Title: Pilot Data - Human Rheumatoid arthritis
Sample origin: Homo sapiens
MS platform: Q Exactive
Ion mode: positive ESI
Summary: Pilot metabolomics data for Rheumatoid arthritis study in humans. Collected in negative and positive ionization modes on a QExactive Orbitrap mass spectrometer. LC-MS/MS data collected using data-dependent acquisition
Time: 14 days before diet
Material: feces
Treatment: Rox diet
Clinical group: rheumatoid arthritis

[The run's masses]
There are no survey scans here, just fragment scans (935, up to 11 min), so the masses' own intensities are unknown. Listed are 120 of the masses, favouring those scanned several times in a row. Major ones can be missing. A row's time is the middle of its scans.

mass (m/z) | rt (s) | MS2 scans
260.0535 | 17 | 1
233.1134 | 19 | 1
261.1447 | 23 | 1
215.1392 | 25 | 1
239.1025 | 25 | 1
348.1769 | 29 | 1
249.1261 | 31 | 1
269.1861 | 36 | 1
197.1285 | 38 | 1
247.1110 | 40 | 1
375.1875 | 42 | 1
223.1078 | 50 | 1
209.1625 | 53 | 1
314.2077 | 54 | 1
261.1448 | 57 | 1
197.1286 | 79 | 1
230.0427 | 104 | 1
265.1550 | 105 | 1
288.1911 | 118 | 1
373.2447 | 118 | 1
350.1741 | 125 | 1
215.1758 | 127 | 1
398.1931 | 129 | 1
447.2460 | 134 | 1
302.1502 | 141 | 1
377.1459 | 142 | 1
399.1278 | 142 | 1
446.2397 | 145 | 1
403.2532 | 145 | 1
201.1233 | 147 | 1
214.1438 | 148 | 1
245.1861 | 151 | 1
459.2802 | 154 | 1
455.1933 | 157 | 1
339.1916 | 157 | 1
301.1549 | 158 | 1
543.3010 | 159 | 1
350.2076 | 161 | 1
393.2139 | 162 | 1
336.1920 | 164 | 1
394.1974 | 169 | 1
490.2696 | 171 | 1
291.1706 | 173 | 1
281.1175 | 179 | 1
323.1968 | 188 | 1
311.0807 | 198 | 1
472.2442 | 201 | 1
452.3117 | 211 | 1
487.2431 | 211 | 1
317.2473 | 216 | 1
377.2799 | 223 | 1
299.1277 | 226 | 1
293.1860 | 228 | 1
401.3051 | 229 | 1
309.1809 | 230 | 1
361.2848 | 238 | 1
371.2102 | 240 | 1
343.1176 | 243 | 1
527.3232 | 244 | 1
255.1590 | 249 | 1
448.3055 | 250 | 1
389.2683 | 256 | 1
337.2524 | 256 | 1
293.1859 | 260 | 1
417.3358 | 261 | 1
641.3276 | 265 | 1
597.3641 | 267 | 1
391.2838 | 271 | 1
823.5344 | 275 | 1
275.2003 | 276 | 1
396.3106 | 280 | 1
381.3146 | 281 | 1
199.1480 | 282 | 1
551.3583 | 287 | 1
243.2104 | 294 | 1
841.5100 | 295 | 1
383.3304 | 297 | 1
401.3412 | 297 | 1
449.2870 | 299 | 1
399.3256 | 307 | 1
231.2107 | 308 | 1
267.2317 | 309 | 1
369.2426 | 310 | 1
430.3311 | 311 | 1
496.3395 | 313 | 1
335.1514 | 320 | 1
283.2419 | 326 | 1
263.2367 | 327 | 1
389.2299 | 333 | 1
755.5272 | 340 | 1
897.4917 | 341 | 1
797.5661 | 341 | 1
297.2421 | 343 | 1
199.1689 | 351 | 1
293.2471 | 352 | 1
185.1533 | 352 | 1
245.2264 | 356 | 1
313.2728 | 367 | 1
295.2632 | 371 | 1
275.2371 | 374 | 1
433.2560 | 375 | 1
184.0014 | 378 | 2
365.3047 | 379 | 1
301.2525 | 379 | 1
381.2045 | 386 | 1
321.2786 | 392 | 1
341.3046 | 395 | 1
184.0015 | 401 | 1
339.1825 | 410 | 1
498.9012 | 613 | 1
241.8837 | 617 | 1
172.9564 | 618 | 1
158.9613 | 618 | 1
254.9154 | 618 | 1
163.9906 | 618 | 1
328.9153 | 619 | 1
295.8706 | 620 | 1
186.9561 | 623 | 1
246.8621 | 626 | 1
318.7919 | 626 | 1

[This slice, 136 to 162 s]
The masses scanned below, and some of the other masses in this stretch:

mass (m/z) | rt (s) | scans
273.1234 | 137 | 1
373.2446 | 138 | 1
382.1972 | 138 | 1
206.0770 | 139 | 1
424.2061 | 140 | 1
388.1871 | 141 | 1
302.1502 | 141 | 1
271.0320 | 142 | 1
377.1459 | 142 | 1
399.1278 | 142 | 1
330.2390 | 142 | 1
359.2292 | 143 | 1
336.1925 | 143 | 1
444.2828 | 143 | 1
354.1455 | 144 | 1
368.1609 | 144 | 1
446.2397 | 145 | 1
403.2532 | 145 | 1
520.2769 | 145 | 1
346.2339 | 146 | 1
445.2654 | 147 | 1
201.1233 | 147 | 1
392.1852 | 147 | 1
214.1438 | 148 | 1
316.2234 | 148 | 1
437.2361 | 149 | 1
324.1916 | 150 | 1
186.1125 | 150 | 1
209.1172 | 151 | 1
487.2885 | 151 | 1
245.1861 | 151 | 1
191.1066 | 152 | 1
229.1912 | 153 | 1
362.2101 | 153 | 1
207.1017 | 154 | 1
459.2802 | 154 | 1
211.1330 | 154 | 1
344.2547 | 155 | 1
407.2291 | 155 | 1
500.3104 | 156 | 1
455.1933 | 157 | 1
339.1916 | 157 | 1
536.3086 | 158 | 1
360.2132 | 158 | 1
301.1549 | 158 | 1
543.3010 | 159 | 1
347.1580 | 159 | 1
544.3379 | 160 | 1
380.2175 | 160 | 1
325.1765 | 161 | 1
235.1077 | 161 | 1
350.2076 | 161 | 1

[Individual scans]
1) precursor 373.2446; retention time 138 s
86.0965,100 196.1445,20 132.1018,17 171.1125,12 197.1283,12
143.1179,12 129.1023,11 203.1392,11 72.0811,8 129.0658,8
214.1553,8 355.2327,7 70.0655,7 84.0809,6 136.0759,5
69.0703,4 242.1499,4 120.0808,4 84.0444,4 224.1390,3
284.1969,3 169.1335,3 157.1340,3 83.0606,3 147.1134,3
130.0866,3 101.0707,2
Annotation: Ion C17H33N4O5+, likely [M+H]+ of C17H32N4O5; structure open.
Structure candidates for C17H32N4O5 [M+H]+, most likely first:
- Gln-Ile-Leu, CCC(C)C(NC(=O)C(N)CCC(N)=O)C(=O)NC(CC(C)C)C(=O)O (0.08)
- Gln-Leu-Ile, CCC(C)C(NC(=O)C(CC(C)C)NC(=O)C(N)CCC(N)=O)C(=O)O (0.05)
- Gln-Leu-Leu, CC(C)CC(NC(=O)C(CC(C)C)NC(=O)C(N)CCC(N)=O)C(=O)O (0.05)
- something else (0.82)

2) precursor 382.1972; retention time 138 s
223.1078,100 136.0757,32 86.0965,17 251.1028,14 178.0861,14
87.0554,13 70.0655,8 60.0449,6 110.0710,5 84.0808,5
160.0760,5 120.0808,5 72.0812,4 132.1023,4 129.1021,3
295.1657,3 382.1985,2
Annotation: [M+H]+ of C18H27N3O6; a weak lead is Ser-Tyr-Ile, CCC(C)C(NC(=O)C(Cc1ccc(O)cc1)NC(=O)C(N)CO)C(=O)O or something close to it. Class: Polypeptides.
Structure candidates for C18H27N3O6 [M+H]+, most likely first:
- Ser-Tyr-Ile, CCC(C)C(NC(=O)C(Cc1ccc(O)cc1)NC(=O)C(N)CO)C(=O)O (0.18)
- Ser-Tyr-Leu, CC(C)CC(NC(=O)C(Cc1ccc(O)cc1)NC(=O)C(N)CO)C(=O)O (0.13)
- something else (0.69)

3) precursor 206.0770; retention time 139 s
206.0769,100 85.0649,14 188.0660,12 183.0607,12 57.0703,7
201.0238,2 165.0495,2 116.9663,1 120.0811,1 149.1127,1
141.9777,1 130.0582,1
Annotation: Neutral losses: H2O to 188.0660. By mass alone: 85.0649 C5H9O+.

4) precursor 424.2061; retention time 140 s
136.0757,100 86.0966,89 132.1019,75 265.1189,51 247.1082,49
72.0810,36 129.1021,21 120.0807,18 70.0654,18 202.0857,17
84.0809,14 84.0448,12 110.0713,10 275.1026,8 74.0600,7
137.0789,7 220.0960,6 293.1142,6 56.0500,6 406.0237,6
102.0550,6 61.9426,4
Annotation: Peaks explained: 265.1189 C13H17N2O4+, 136.0757 C8H10NO+, 132.1019 C6H14NO2+, 86.0966 C5H12N+. [M+H]+ of C20H29N3O7; a weak lead is Glu-Leu-Tyr, CC(C)CC(NC(=O)C(N)CCC(=O)O)C(=O)NC(Cc1ccc(O)cc1)C(=O)O or something close to it. Class: Polypeptides.

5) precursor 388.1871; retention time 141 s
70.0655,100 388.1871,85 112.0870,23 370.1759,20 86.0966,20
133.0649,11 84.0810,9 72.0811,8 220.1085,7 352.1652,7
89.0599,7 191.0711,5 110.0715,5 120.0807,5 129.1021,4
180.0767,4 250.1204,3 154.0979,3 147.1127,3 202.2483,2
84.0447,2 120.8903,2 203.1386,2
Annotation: Neutral losses: H2O to 370.1759. By mass alone: 112.0870 C5H10N3+, 86.0966 C5H12N+, 84.0810 C5H10N+, 72.0811 C4H10N+, 70.0655 C4H8N+. Candidate ion formulas, none certain: C20H26N3O5+, score 0.80. If right, neutral C20H25N3O5, [M+H]+.

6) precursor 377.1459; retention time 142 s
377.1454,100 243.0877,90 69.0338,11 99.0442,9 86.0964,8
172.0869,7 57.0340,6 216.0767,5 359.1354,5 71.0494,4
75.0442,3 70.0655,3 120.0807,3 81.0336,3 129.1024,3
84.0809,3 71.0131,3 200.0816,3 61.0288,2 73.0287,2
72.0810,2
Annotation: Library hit: Riboflavin; C17H20N4O6; [M+H]+; Cc1cc2nc3c(=O)[nH]c(=O)nc-3n(CC(O)C(O)C(O)CO)c2cc1C. Compound class: Organoheterocyclic compounds > Pteridines and derivatives.

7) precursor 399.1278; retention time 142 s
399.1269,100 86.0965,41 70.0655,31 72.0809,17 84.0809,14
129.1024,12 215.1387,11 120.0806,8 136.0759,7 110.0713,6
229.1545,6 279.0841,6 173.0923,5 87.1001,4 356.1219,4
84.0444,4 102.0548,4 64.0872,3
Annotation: Elutes with scan 6, and together they fit one molecule, C17H20N4O6, as [M+H]+ there and [M+Na]+ here. Likely Riboflavin, Cc1cc2nc3c(=O)[nH]c(=O)nc-3n(CC(O)C(O)C(O)CO)c2cc1C (C17H20N4O6, [M+Na]+). Class: Pteridines and derivatives.
Structure candidates for C17H20N4O6 [M+Na]+, most likely first:
- Riboflavin, Cc1cc2nc3c(=O)[nH]c(=O)nc-3n(CC(O)C(O)C(O)CO)c2cc1C (0.80)
- something else (0.20)

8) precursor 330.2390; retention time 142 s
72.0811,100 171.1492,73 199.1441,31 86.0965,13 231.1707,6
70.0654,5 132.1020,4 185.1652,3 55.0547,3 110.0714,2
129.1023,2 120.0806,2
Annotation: Ion C16H32N3O4+, likely [M+H]+ of C16H31N3O4; structure open.
Structure candidates for C16H31N3O4 [M+H]+, most likely first:
- Val-Val-Leu, CC(C)CC(NC(=O)C(NC(=O)C(N)C(C)C)C(C)C)C(=O)O (0.29)
- Val-Val-Ile, CCC(C)C(NC(=O)C(NC(=O)C(N)C(C)C)C(C)C)C(=O)O (0.18)
- something else (0.53)

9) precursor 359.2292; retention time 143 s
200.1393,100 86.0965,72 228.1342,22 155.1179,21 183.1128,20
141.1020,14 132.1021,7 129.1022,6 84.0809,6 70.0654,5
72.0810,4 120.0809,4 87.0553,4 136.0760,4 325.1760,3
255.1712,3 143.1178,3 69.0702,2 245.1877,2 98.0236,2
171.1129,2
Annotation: Fragment formulas: 228.1342 C10H18N3O3+, 200.1393 C9H18N3O2+, 183.1128 C9H15N2O2+, 155.1179 C8H15N2O+, 141.1020 C7H13N2O+, 86.0965 C5H12N+. Ion C16H31N4O5+, likely [M+H]+ of C16H30N4O5; structure open. Class: Polypeptides.
Structure candidates for C16H30N4O5 [M+H]+, most likely first:
- Asn-Ile-Ile, CCC(C)C(NC(=O)C(NC(=O)C(N)CC(N)=O)C(C)CC)C(=O)O (0.10)
- Asn-Ile-Leu, CCC(C)C(NC(=O)C(N)CC(N)=O)C(=O)NC(CC(C)C)C(=O)O (0.04)
- Asn-Leu-Ile, CCC(C)C(NC(=O)C(CC(C)C)NC(=O)C(N)CC(N)=O)C(=O)O (0.04)
- something else (0.82)

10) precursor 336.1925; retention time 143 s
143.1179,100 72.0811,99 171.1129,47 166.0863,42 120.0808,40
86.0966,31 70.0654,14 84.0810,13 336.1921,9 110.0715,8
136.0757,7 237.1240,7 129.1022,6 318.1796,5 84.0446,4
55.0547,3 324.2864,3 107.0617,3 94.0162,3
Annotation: [M+H]+ of C17H25N3O4; a weak lead is Ala-Val-Phe, CC(N)C(=O)NC(C(=O)NC(Cc1ccccc1)C(=O)O)C(C)C or something close to it. Class: Polypeptides.
Structure candidates for C17H25N3O4 [M+H]+, most likely first:
- Ala-Val-Phe, CC(N)C(=O)NC(C(=O)NC(Cc1ccccc1)C(=O)O)C(C)C (0.25)
- Val-Ala-Phe, CC(NC(=O)C(N)C(C)C)C(=O)NC(Cc1ccccc1)C(=O)O (0.07)
- something else (0.68)

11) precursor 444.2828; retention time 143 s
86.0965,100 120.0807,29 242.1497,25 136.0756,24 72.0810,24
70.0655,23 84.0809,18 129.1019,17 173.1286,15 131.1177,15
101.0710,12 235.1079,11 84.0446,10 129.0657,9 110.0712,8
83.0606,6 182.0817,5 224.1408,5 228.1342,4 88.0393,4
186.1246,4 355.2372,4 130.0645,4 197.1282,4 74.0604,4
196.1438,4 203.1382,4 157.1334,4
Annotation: Best ion formula, uncertain: C20H38N5O6+.

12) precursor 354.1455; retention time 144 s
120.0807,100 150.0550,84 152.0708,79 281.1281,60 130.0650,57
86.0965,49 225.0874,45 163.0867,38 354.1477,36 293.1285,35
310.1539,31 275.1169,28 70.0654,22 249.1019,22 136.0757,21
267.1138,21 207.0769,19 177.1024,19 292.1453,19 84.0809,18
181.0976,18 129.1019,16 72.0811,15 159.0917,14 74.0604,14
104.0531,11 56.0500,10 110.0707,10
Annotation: Ion C19H20N3O4+, likely [M+H]+ of C19H19N3O4; structure open.
Structure candidates for C19H19N3O4 [M+H]+, most likely first:
- Cc1ncc(CO)c(C2NC(C(=O)O)Cc3c2[nH]c2ccccc32)c1O (0.46)
- Cc1ncc(CO)c(C=NC(Cc2c[nH]c3ccccc23)C(=O)O)c1O (0.09)
- O=C(O)C1=CC(=CC=NC(Cc2c[nH]c3ccccc23)C(=O)O)CCN1 (0.03)
- something else (0.42)

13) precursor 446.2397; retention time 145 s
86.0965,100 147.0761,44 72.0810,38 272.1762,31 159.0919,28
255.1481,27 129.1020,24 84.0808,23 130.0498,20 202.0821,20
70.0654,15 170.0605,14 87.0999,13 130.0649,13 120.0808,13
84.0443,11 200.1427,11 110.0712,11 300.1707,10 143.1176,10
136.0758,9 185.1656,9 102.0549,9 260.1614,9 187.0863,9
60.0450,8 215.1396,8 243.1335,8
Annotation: Ion C22H32N5O5+, likely [M+H]+ of C22H31N5O5; structure open.
Structure candidates for C22H31N5O5 [M+H]+, most likely first:
- CCC(C)C(NC(=O)C(N)Cc1c[nH]c2ccccc12)C(=O)NC(CCC(N)=O)C(=O)O (0.06)
- CC(C)CC(NC(=O)C(N)Cc1c[nH]c2ccccc12)C(=O)NC(CCC(N)=O)C(=O)O (0.04)
- something else (0.90)

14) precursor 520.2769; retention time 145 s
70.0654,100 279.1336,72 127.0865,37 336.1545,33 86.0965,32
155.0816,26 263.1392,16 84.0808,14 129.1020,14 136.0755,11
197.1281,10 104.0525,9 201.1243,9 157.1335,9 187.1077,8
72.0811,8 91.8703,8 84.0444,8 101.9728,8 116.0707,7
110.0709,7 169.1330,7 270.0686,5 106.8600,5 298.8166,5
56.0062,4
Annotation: Peaks explained: 336.1545 C16H22N3O5+, 279.1336 C14H19N2O4+, 155.0816 C7H11N2O2+, 127.0865 C6H11N2O+, 86.0965 C5H12N+, 70.0654 C4H8N+. Best ion formula, uncertain: C25H38N5O7+.

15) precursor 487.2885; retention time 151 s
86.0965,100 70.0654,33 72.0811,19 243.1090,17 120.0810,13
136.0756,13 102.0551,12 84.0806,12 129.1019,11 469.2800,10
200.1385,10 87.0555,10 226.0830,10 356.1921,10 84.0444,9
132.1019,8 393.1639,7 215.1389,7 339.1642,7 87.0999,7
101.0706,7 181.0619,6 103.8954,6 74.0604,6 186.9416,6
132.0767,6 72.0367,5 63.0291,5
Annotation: By mass alone: 136.0756 C8H10NO+, 120.0810 C8H10N+, 86.0965 C5H12N+, 72.0811 C4H10N+, 70.0654 C4H8N+.

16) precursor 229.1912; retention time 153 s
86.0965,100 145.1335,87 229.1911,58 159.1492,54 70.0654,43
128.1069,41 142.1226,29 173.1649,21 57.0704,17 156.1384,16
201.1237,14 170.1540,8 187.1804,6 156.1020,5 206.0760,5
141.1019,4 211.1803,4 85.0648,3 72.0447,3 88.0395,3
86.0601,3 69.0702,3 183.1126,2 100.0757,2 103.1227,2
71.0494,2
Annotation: Level 3: related to the [M+H]+ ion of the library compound, CCC(=O)NCCCCCNC(C)=O, with +C2H4 (+28.0313 Da). Ion C12H25N2O2+, neutral C12H24N2O2. The link is tentative.

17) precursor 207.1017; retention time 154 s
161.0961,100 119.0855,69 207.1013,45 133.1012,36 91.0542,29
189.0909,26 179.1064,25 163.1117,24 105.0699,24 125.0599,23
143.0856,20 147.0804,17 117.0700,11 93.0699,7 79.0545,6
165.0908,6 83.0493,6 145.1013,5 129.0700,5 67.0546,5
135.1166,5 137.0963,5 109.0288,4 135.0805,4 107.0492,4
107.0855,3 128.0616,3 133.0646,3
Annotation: Composition C12H15O3+; not identified further.

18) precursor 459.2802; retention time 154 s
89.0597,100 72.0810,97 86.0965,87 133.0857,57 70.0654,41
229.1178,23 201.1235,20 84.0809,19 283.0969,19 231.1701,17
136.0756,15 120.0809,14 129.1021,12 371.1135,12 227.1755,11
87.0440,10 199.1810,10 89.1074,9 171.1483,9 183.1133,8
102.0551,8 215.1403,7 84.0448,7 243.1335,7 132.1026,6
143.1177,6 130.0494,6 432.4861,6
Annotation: Ion C21H39N4O7+, likely [M+H]+ of C21H38N4O7; structure open.

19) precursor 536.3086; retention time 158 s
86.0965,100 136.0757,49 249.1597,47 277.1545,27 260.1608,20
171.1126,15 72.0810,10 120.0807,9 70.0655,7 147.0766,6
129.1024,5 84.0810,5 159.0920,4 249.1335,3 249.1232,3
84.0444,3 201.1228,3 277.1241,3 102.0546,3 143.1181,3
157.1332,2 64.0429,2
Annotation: Assigned ions: 136.0757 C8H10NO+, 86.0965 C5H12N+. Composition C26H42N5O7+; not identified further.

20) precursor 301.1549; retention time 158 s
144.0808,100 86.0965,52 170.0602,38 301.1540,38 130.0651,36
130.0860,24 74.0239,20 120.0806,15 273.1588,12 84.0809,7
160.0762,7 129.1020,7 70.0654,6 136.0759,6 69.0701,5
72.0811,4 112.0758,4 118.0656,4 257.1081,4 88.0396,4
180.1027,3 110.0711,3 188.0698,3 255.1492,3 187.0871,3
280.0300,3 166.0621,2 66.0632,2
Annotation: Composition C17H21N2O3+; not identified further.

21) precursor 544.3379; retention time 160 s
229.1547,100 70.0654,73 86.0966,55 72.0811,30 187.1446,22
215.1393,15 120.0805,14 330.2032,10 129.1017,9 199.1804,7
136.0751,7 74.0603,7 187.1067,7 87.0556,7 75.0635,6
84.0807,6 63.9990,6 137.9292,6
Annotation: By mass alone: 120.0805 C8H10N+, 86.0966 C5H12N+, 74.0603 C3H8NO+, 72.0811 C4H10N+, 70.0654 C4H8N+. Candidate ion formulas, none certain: C30H46N3O6+, score 0.58.

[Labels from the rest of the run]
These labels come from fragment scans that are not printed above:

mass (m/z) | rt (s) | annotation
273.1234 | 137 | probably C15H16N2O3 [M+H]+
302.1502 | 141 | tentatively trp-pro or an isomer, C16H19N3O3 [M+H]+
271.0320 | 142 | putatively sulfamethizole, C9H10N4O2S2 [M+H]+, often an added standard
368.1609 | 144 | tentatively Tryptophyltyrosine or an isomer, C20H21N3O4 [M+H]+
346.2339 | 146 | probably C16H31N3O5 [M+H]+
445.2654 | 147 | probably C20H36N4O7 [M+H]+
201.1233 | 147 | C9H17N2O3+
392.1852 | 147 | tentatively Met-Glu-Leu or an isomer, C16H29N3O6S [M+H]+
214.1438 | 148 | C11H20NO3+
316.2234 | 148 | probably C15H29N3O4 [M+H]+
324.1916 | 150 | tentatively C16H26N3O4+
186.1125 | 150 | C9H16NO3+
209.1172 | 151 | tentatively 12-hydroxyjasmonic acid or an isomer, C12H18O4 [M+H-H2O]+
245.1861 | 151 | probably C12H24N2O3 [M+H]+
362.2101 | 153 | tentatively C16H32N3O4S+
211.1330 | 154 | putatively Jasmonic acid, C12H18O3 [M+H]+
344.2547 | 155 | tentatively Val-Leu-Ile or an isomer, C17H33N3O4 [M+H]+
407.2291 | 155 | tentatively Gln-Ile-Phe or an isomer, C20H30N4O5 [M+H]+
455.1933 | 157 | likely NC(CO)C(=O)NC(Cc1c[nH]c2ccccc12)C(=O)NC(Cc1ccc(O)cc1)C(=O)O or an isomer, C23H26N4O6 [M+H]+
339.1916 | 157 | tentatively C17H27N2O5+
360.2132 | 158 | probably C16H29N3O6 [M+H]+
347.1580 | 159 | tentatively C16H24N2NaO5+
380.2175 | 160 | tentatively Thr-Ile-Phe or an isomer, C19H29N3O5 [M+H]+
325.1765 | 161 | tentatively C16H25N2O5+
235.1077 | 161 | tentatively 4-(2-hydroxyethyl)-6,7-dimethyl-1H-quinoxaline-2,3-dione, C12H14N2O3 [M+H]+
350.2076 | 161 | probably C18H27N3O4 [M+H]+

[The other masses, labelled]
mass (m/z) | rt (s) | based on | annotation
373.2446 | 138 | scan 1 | probably C17H32N4O5 [M+H]+
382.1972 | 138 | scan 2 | tentatively Ser-Tyr-Ile or an isomer, C18H27N3O6 [M+H]+
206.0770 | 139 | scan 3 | unknown
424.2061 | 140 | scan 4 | tentatively Glu-Leu-Tyr or an isomer, C20H29N3O7 [M+H]+
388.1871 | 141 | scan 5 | unknown
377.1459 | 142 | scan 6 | putatively Riboflavin, C17H20N4O6 [M+H]+
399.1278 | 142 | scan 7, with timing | probably [M+Na]+ of the molecule that gives 377.1459 (putatively Riboflavin)
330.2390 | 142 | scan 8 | probably C16H31N3O4 [M+H]+
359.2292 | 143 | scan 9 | probably C16H30N4O5 [M+H]+
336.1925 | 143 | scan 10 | tentatively Ala-Val-Phe or an isomer, C17H25N3O4 [M+H]+
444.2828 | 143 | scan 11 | tentatively C20H38N5O6+
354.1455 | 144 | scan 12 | probably C19H19N3O4 [M+H]+
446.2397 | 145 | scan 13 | probably C22H31N5O5 [M+H]+
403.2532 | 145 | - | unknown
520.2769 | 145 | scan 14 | tentatively C25H38N5O7+
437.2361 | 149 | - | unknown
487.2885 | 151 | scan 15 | unknown
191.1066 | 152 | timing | probably [M+H-2H2O]+ of the molecule that gives 209.1172 (tentatively 12-hydroxyjasmonic acid or an isomer)
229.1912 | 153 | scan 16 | probably C12H24N2O2 [M+H]+
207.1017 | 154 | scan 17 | C12H15O3+
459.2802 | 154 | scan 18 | probably C21H38N4O7 [M+H]+
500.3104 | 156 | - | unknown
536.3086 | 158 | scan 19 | C26H42N5O7+
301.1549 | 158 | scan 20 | C17H21N2O3+
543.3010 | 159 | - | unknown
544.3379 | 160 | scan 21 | unknown

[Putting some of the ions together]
- At 142 s, 2 masses probably come from one molecule, putatively Riboflavin (C17H20N4O6): 377.1459 [M+H]+ and 399.1278 [M+Na]+.
- At 151 s, 2 masses probably come from one molecule, tentatively 12-hydroxyjasmonic acid or an isomer (C12H18O4): 209.1172 [M+H-H2O]+ and 191.1066 [M+H-2H2O]+.